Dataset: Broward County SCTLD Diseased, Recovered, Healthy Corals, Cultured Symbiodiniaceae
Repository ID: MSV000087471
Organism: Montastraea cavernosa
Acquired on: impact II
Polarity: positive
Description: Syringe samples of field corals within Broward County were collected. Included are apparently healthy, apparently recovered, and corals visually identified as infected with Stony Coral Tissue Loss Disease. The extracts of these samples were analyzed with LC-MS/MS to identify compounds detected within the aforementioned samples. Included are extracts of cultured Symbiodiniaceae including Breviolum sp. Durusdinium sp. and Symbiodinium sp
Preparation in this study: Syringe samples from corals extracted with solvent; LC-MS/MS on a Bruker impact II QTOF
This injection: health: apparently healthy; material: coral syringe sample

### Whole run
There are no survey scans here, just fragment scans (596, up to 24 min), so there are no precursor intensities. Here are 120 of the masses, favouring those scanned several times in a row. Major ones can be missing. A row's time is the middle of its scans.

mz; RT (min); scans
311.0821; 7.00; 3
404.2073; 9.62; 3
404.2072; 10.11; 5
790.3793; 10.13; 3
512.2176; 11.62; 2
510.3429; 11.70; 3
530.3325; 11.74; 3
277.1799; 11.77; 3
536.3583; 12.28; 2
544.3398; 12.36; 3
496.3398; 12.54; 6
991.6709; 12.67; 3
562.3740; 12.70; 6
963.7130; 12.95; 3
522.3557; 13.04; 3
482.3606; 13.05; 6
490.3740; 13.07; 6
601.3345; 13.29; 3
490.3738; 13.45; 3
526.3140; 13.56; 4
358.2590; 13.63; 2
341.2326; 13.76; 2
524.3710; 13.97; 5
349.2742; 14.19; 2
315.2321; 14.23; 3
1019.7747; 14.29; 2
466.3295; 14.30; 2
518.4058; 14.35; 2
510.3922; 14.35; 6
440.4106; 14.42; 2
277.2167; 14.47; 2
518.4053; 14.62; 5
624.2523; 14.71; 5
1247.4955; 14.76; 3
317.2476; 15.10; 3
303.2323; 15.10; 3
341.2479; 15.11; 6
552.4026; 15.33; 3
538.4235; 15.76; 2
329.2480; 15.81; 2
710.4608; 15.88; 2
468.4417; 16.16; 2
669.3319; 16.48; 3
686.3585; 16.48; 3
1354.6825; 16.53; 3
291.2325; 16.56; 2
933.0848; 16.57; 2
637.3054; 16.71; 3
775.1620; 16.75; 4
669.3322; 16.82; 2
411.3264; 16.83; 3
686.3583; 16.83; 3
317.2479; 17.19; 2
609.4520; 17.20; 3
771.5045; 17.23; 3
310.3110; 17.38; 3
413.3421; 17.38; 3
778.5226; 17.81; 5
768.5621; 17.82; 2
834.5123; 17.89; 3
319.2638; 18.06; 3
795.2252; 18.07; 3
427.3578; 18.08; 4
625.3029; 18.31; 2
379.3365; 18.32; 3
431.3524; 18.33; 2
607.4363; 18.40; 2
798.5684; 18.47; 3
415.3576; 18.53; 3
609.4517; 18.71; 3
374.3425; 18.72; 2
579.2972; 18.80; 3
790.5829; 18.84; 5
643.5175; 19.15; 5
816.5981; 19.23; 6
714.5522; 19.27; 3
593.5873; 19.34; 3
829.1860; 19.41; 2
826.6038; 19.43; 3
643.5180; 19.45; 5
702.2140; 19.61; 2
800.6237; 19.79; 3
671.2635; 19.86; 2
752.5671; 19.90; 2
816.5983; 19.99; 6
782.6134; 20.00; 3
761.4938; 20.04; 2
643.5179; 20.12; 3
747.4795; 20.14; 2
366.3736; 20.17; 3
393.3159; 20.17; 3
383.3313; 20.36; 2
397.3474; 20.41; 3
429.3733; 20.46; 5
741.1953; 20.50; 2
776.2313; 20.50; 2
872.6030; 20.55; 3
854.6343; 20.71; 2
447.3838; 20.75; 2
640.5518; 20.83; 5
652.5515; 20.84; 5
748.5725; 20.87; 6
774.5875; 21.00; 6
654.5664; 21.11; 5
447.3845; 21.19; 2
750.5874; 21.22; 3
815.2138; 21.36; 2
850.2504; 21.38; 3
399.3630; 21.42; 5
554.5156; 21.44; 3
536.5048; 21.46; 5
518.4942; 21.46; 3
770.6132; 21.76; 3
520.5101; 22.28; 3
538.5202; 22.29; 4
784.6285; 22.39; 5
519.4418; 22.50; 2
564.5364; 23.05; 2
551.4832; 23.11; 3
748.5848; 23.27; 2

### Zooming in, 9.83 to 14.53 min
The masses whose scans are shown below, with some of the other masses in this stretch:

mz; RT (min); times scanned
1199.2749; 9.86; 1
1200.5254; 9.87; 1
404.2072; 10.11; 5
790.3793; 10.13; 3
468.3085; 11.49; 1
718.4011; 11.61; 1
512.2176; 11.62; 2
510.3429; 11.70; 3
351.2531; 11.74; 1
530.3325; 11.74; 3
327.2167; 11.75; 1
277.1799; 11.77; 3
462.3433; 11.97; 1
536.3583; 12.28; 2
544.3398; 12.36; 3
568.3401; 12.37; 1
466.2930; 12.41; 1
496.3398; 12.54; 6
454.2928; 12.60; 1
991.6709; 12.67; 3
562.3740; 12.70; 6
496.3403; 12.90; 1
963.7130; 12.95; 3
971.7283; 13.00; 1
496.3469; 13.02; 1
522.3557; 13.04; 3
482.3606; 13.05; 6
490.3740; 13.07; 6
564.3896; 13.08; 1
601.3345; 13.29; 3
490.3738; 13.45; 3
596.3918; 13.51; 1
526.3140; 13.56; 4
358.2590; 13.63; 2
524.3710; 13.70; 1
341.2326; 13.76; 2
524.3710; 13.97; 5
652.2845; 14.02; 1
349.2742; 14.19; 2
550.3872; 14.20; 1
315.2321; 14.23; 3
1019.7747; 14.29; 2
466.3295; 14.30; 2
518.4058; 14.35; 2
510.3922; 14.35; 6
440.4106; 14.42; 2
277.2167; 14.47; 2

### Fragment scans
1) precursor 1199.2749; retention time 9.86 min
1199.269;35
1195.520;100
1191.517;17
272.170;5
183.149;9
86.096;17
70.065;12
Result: Low-mass fragments fit 86.096 C5H12N+, 70.065 C4H8N+.

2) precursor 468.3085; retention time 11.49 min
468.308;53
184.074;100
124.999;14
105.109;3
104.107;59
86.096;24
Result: Level 3: LPC 14:0 | C22H46NO7P | [M+H]+.
Annotated peaks:
86.096 C5H12N+
104.107 C5H14NO+
124.999 C2H6O4P+
184.074 C5H15NO4P+
468.308 C22H47NO7P+ (precursor)

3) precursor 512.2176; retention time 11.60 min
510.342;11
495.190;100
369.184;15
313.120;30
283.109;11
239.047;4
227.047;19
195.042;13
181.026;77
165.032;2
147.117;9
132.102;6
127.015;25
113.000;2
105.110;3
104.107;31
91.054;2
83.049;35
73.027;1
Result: Precursor loses NH3 to 495.190. Tentative formulas, best first: C21H40NO9P2+, score 0.78. If C21H40NO9P2+: fragment formulas: 495.190 C21H37O9P2+, 313.120 C15H22O5P+, 283.109 C14H20O4P+, 227.047 C10H12O4P+, 195.042 C6H12O5P+, 181.026 C5H10O5P+, 147.117 C11H15+, 127.015 C2H8O4P+, 83.049 C5H7O+.

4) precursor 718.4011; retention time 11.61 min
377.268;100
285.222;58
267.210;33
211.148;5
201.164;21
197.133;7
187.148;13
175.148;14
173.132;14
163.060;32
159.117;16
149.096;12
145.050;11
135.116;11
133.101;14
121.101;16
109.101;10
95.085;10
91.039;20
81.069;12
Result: Tentative formulas, best first: C35H60NO14+, score 0.61. The first would be C35H56O14 as [M+NH4]+. If C35H60NO14+: fragments: 377.268 C23H37O4+, 285.222 C20H29O+, 267.210 C20H27+, 211.148 C16H19+, 197.133 C15H17+, 187.148 C14H19+, 175.148 C13H19+, 173.132 C13H17+, 163.060 C6H11O5+, 159.117 C12H15+, 149.096 C10H13O+, 145.050 C6H9O4+, 135.116 C10H15+, 133.101 C10H13+, 121.101 C9H13+, 109.101 C8H13+, 95.085 C7H11+, 91.039 C3H7O3+, 81.069 C6H9+.

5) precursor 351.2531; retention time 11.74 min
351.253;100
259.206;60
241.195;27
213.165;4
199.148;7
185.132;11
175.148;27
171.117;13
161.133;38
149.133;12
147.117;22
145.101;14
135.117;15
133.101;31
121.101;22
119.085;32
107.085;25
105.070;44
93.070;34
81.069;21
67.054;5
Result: Ion formula C21H35O4+; adduct and structure open.
Annotated peaks:
67.054 C5H7+
81.069 C6H9+
93.070 C7H9+
105.070 C8H9+
107.085 C8H11+
119.085 C9H11+
121.101 C9H13+
133.101 C10H13+
135.117 C10H15+
145.101 C11H13+
147.117 C11H15+
149.133 C11H17+
161.133 C12H17+
171.117 C13H15+
175.148 C13H19+
185.132 C14H17+
241.195 C18H25+
259.206 C18H27O+
351.253 C21H35O4+ (precursor)

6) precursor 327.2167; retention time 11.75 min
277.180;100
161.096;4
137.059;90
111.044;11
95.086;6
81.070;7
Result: Ion formula probably C18H31O5+.
Annotated peaks:
81.070 C6H9+
95.086 C7H11+
111.044 C6H7O2+
137.059 C8H9O2+
277.180 C17H25O3+

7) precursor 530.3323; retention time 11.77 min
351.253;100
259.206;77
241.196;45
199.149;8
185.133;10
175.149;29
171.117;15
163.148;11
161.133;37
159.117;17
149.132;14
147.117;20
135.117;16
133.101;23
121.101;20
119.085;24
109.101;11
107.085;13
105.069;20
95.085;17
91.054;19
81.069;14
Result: Likely formula C27H44O9 ([M+NH4]+, ion C27H48NO9+).
Annotated peaks:
81.069 C6H9+
91.054 C7H7+
95.085 C7H11+
105.069 C8H9+
107.085 C8H11+
109.101 C8H13+
119.085 C9H11+
121.101 C9H13+
133.101 C10H13+
135.117 C10H15+
147.117 C11H15+
149.132 C11H17+
159.117 C12H15+
161.133 C12H17+
163.148 C12H19+
171.117 C13H15+
175.149 C13H19+
185.133 C14H17+
199.149 C15H19+
241.196 C18H25+
259.206 C18H27O+
351.253 C21H35O4+

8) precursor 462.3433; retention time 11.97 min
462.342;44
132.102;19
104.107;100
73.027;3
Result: [M+H]+ of C24H47NO7; a weak lead is LDGCC 14:0, CCCCCCCCCCCCCC(=O)OCC(O)COC(OCC[N+](C)(C)C)C(=O)[O-] or something close to it.
Annotated peaks:
104.107 C5H14NO+
132.102 C6H14NO2+
462.342 C24H48NO7+ (precursor)

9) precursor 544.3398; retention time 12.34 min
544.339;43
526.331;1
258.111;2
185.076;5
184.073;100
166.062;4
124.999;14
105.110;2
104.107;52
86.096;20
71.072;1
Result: Fragments are those of a lysophosphatidylcholine. Mass fits LPC 20:4, C28H50NO7P, as [M+H]+.
Annotated peaks:
86.096 C5H12N+
104.107 C5H14NO+
124.999 C2H6O4P+
184.073 C5H15NO4P+
544.339 C28H51NO7P+ (precursor)

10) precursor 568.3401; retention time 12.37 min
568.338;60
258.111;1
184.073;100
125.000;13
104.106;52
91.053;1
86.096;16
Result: LPC 22:6, C30H50NO7P, [M+H]+; lysophosphatidylcholine by its class-specific fragments.
Annotated peaks:
86.096 C5H12N+
104.106 C5H14NO+
125.000 C2H6O4P+
184.073 C5H15NO4P+
568.338 C30H51NO7P+ (precursor)

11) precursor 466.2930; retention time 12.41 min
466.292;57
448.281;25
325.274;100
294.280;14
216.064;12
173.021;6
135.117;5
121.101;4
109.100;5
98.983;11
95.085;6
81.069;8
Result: Level 3: LPE 17:1 | C22H44NO7P | [M+H]+.
Annotated peaks:
81.069 C6H9+
95.085 C7H11+
98.983 H4O4P+
109.100 C8H13+
135.117 C10H15+
173.021 C3H10O6P+
325.274 C20H37O3+
448.281 C22H43NO6P+
466.292 C22H45NO7P+ (precursor)

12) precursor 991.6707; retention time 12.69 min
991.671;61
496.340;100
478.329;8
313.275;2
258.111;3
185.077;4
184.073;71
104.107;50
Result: Ion formula C48H101N2O14P2+; adduct and structure open. Class: Glycerophospholipids.
Annotated peaks:
104.107 C5H14NO+
184.073 C5H15NO4P+
991.671 C48H101N2O14P2+ (precursor)

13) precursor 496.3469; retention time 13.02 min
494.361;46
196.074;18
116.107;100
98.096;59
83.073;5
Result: Low-mass fragments fit 116.107 C6H14NO+, 98.096 C6H12N+.

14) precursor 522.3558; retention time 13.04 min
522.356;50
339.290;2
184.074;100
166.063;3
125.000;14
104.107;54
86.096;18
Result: [M+H]+ of LPC 18:1, C26H52NO7P (rule-based lipid annotation).
Annotated peaks:
86.096 C5H12N+
104.107 C5H14NO+
125.000 C2H6O4P+
184.074 C5H15NO4P+
522.356 C26H53NO7P+ (precursor)

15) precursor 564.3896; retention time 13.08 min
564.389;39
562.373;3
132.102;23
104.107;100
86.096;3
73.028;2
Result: Tentative formulas, best first: C32H54NO7+, score 0.88. If C32H54NO7+: assigned ions: 132.102 C6H14NO2+, 104.107 C5H14NO+.

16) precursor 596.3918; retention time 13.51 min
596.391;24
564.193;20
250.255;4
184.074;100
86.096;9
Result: Ion formula probably C29H59NO9P+. Class: Glycerophospholipids.
Annotated peaks:
86.096 C5H12N+
184.074 C5H15NO4P+
596.391 C29H59NO9P+ (precursor)

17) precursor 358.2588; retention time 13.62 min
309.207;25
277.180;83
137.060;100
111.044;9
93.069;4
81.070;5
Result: Likely formula C19H32O5 ([M+NH4]+, ion C19H36NO5+).
Annotated peaks:
81.070 C6H9+
111.044 C6H7O2+
137.060 C8H9O2+
277.180 C17H25O3+
Structure candidates for C19H32O5 [M+NH4]+, most likely first:
COC(=O)CCCCCCCCCCC1(OC)OC(=O)C(C)=C1C (26%)
not listed (74%)

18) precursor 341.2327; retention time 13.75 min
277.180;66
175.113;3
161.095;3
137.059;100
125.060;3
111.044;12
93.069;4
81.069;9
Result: Ion formula C19H33O5+; adduct and structure open.
Annotated peaks:
81.069 C6H9+
111.044 C6H7O2+
137.059 C8H9O2+
277.180 C17H25O3+

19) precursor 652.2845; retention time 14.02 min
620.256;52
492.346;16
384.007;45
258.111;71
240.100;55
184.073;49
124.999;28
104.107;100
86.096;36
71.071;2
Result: Precursor loses CH4O to 620.256. Tentative formulas, best first: C30H48NNaO11P+, score 0.53. The first would be C30H48NO11P as [M+Na]+. If C30H48NNaO11P+: assigned product ions: 620.256 C29H44NNaO10P+, 384.007 C12H12NNaO10P+, 258.111 C15H16NO3+, 104.107 C5H14NO+, 86.096 C5H12N+.

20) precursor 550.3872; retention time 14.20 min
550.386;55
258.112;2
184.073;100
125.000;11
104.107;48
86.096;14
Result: [M+H]+ of LPC 20:1, C28H56NO7P (rule-based lipid annotation).
Annotated peaks:
86.096 C5H12N+
104.107 C5H14NO+
125.000 C2H6O4P+
184.073 C5H15NO4P+
550.386 C28H57NO7P+ (precursor)

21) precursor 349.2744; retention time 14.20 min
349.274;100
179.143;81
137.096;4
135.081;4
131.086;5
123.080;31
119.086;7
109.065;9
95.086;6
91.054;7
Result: Ion formula C22H37O3+; adduct and structure open.
Annotated peaks:
91.054 C7H7+
95.086 C7H11+
109.065 C7H9O+
119.086 C9H11+
123.080 C8H11O+
131.086 C10H11+
135.081 C9H11O+
137.096 C9H13O+
179.143 C12H19O+
349.274 C22H37O3+ (precursor)

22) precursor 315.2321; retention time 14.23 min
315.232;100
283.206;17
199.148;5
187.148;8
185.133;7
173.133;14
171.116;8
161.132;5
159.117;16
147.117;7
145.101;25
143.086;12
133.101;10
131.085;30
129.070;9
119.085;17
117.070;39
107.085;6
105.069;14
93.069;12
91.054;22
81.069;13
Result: Ion formula C21H31O2+; adduct and structure open.
Annotated peaks:
81.069 C6H9+
91.054 C7H7+
93.069 C7H9+
105.069 C8H9+
107.085 C8H11+
117.070 C9H9+
119.085 C9H11+
129.070 C10H9+
131.085 C10H11+
133.101 C10H13+
143.086 C11H11+
145.101 C11H13+
147.117 C11H15+
159.117 C12H15+
161.132 C12H17+
171.116 C13H15+
173.133 C13H17+
185.133 C14H17+
187.148 C14H19+
199.148 C15H19+
283.206 C20H27O+
315.232 C21H31O2+ (precursor)

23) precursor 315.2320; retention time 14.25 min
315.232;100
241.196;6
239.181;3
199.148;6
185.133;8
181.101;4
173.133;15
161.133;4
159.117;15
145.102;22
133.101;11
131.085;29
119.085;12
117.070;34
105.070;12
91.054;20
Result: Ion formula C21H31O2+; adduct and structure open.
Annotated peaks:
91.054 C7H7+
105.070 C8H9+
117.070 C9H9+
119.085 C9H11+
131.085 C10H11+
133.101 C10H13+
145.102 C11H13+
159.117 C12H15+
161.133 C12H17+
173.133 C13H17+
185.133 C14H17+
199.148 C15H19+
241.196 C18H25+
315.232 C21H31O2+ (precursor)

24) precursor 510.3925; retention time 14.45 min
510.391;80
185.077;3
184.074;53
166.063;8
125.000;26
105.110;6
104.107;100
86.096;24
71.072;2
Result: LPC O-18:0, C26H56NO6P, [M+H]+ (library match). Compound class: ether lysophosphatidylcholine.
Annotated peaks:
86.096 C5H12N+
104.107 C5H14NO+
125.000 C2H6O4P+
166.063 C5H13NO3P+
184.074 C5H15NO4P+
510.391 C26H57NO6P+ (precursor)

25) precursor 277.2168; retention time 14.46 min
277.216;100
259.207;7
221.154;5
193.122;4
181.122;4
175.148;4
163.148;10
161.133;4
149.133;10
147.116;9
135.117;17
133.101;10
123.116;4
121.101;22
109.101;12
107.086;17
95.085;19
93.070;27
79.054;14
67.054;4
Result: Ion formula C18H29O2+; adduct and structure open. Class: Fatty Acyls.
Annotated peaks:
67.054 C5H7+
79.054 C6H7+
93.070 C7H9+
95.085 C7H11+
107.086 C8H11+
109.101 C8H13+
121.101 C9H13+
123.116 C9H15+
133.101 C10H13+
135.117 C10H15+
147.116 C11H15+
149.133 C11H17+
161.133 C12H17+
163.148 C12H19+
175.148 C13H19+
181.122 C11H17O2+
193.122 C12H17O2+
221.154 C14H21O2+
277.216 C18H29O2+ (precursor)

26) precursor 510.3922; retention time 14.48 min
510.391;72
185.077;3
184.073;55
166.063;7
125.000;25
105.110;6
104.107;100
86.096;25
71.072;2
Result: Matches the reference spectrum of LPC O-18:0: C26H56NO6P, ion [M+H]+. The spectrum gives chain length, not branching or attachment site. Class: ether lysophosphatidylcholine.
Annotated peaks:
86.096 C5H12N+
104.107 C5H14NO+
125.000 C2H6O4P+
166.063 C5H13NO3P+
184.073 C5H15NO4P+
510.391 C26H57NO6P+ (precursor)

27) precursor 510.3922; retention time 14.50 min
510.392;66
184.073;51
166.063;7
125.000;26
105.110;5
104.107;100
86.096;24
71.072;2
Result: LPC O-18:0, C26H56NO6P, [M+H]+ (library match). Belongs to ether lysophosphatidylcholine.
Annotated peaks:
86.096 C5H12N+
104.107 C5H14NO+
125.000 C2H6O4P+
166.063 C5H13NO3P+
184.073 C5H15NO4P+
510.392 C26H57NO6P+ (precursor)

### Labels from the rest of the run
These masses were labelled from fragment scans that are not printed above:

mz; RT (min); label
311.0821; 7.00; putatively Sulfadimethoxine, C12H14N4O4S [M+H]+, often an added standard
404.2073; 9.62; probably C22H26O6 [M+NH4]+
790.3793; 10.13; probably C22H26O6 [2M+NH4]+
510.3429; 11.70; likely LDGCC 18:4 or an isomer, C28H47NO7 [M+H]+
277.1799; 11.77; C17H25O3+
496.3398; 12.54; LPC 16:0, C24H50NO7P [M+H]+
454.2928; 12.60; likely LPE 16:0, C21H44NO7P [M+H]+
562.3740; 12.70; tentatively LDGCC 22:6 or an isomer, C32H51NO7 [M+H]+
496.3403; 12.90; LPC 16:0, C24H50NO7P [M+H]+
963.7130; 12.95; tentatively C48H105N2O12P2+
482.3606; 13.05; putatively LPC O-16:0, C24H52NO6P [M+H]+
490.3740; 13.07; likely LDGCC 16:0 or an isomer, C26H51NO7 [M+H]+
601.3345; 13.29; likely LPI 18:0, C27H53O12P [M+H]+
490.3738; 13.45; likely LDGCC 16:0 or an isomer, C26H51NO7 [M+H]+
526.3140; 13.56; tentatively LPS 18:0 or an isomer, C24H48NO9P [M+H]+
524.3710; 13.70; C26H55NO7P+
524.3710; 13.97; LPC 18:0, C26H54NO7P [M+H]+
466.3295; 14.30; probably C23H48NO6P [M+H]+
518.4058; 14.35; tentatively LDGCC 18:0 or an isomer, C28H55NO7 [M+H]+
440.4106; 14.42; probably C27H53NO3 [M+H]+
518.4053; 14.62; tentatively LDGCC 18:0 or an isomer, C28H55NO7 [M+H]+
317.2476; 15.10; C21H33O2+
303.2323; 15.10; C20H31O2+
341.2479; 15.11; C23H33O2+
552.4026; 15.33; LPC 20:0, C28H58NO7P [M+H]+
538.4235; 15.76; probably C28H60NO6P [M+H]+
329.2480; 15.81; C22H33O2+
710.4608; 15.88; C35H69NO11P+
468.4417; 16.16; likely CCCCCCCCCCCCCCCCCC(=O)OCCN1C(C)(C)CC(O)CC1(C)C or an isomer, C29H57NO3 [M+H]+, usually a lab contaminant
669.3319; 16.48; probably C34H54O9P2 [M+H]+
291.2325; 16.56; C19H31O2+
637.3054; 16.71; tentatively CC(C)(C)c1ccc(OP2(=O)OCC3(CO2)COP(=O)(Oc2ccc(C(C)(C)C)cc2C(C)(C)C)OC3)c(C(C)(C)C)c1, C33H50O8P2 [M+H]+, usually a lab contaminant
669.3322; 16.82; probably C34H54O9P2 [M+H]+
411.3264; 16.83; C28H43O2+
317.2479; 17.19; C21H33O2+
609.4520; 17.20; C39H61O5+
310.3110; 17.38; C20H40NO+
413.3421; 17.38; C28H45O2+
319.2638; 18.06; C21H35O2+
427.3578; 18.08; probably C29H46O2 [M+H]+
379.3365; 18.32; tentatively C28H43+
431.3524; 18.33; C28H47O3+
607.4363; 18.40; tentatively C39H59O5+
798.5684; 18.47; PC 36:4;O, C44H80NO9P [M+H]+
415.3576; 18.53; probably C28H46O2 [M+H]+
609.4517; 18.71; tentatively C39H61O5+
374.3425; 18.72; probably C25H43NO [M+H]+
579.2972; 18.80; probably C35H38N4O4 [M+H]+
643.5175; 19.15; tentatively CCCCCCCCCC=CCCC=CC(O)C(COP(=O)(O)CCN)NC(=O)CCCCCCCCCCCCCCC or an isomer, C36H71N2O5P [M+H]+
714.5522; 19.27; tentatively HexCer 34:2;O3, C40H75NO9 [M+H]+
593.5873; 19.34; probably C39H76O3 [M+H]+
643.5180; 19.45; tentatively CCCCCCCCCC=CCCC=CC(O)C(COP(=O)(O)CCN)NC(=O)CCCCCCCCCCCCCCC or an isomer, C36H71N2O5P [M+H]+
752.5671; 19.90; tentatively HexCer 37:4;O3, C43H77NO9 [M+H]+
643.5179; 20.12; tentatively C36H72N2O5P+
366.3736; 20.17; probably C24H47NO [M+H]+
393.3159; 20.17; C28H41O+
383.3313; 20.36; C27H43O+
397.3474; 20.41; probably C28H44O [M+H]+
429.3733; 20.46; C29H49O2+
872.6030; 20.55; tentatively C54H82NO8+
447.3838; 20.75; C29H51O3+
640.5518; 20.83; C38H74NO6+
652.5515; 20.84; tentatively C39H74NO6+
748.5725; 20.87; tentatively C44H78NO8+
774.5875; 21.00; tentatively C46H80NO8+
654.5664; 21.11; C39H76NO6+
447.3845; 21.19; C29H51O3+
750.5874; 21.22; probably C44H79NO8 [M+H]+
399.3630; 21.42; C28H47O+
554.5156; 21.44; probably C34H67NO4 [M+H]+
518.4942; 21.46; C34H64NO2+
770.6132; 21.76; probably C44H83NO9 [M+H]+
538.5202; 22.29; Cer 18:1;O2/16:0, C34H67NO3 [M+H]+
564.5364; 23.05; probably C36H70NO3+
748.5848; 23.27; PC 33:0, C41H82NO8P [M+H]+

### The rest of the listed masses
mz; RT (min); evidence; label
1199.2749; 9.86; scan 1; unknown
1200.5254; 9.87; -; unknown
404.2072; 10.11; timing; probably [M+NH4]+ of the molecule that gives 790.3793 (C22H26O6)
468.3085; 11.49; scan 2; LPC 14:0, C22H46NO7P [M+H]+
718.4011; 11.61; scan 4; unknown
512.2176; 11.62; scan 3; unknown
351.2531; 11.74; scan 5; C21H35O4+
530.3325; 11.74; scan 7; probably C27H44O9 [M+NH4]+
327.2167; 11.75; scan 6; tentatively C18H31O5+
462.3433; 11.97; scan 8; tentatively LDGCC 14:0 or an isomer, C24H47NO7 [M+H]+
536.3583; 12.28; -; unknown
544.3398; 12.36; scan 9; LPC 20:4, C28H50NO7P [M+H]+
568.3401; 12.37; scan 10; LPC 22:6, C30H50NO7P [M+H]+
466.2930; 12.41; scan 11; LPE 17:1, C22H44NO7P [M+H]+
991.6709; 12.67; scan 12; C48H101N2O14P2+
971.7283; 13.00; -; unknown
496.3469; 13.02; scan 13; unknown
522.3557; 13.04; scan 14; LPC 18:1, C26H52NO7P [M+H]+
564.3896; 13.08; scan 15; unknown
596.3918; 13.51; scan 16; tentatively C29H59NO9P+
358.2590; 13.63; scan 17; probably C19H32O5 [M+NH4]+
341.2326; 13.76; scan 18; C19H33O5+
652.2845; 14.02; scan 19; unknown
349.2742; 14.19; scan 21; C22H37O3+
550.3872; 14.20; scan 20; LPC 20:1, C28H56NO7P [M+H]+
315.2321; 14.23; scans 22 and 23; C21H31O2+
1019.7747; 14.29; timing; probably [2M+H]+ of the molecule that gives 510.3922 (putatively LPC O-18:0)
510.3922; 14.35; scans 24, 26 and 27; putatively LPC O-18:0, C26H56NO6P [M+H]+
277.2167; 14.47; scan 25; C18H29O2+
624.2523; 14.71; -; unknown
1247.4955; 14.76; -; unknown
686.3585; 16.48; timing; probably [M+NH4]+ of the molecule that gives 669.3319 (C34H54O9P2)
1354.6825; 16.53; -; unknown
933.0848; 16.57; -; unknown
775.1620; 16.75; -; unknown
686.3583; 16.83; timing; probably [M+NH4]+ of the molecule that gives 669.3322 (C34H54O9P2)
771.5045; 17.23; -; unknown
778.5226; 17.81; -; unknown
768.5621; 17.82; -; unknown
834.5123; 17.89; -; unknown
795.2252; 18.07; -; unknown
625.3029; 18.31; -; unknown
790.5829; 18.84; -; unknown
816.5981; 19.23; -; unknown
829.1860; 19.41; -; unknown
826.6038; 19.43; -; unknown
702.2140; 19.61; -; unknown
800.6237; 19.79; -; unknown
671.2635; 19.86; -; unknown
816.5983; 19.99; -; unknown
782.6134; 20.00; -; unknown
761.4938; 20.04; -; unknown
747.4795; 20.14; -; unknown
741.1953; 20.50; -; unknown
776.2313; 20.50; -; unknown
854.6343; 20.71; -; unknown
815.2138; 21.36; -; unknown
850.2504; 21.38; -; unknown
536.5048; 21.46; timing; probably [M+H-H2O]+ of the molecule that gives 554.5156 (C34H67NO4)
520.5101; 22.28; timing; probably [M+H-H2O]+ of the molecule that gives 538.5202 (Cer 18:1;O2/16:0)
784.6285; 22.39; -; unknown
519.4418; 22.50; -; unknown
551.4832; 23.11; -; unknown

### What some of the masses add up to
- At 10.13 min, 2 masses probably come from one molecule, C22H26O6: 790.3793 [2M+NH4]+ and 404.2072 [M+NH4]+.
- At 14.35 min, 2 masses probably come from one molecule, putatively LPC O-18:0 (C26H56NO6P): 510.3922 [M+H]+ and 1019.7747 [2M+H]+.
- At 16.48 min, 2 masses probably come from one molecule, C34H54O9P2: 669.3319 [M+H]+ and 686.3585 [M+NH4]+.
- At 16.82 min, 2 masses probably come from one molecule, C34H54O9P2: 669.3322 [M+H]+ and 686.3583 [M+NH4]+.
- At 21.44 min, 2 masses probably come from one molecule, C34H67NO4: 554.5156 [M+H]+ and 536.5048 [M+H-H2O]+.
- At 22.29 min, 2 masses probably come from one molecule, Cer 18:1;O2/16:0 (C34H67NO3): 538.5202 [M+H]+ and 520.5101 [M+H-H2O]+.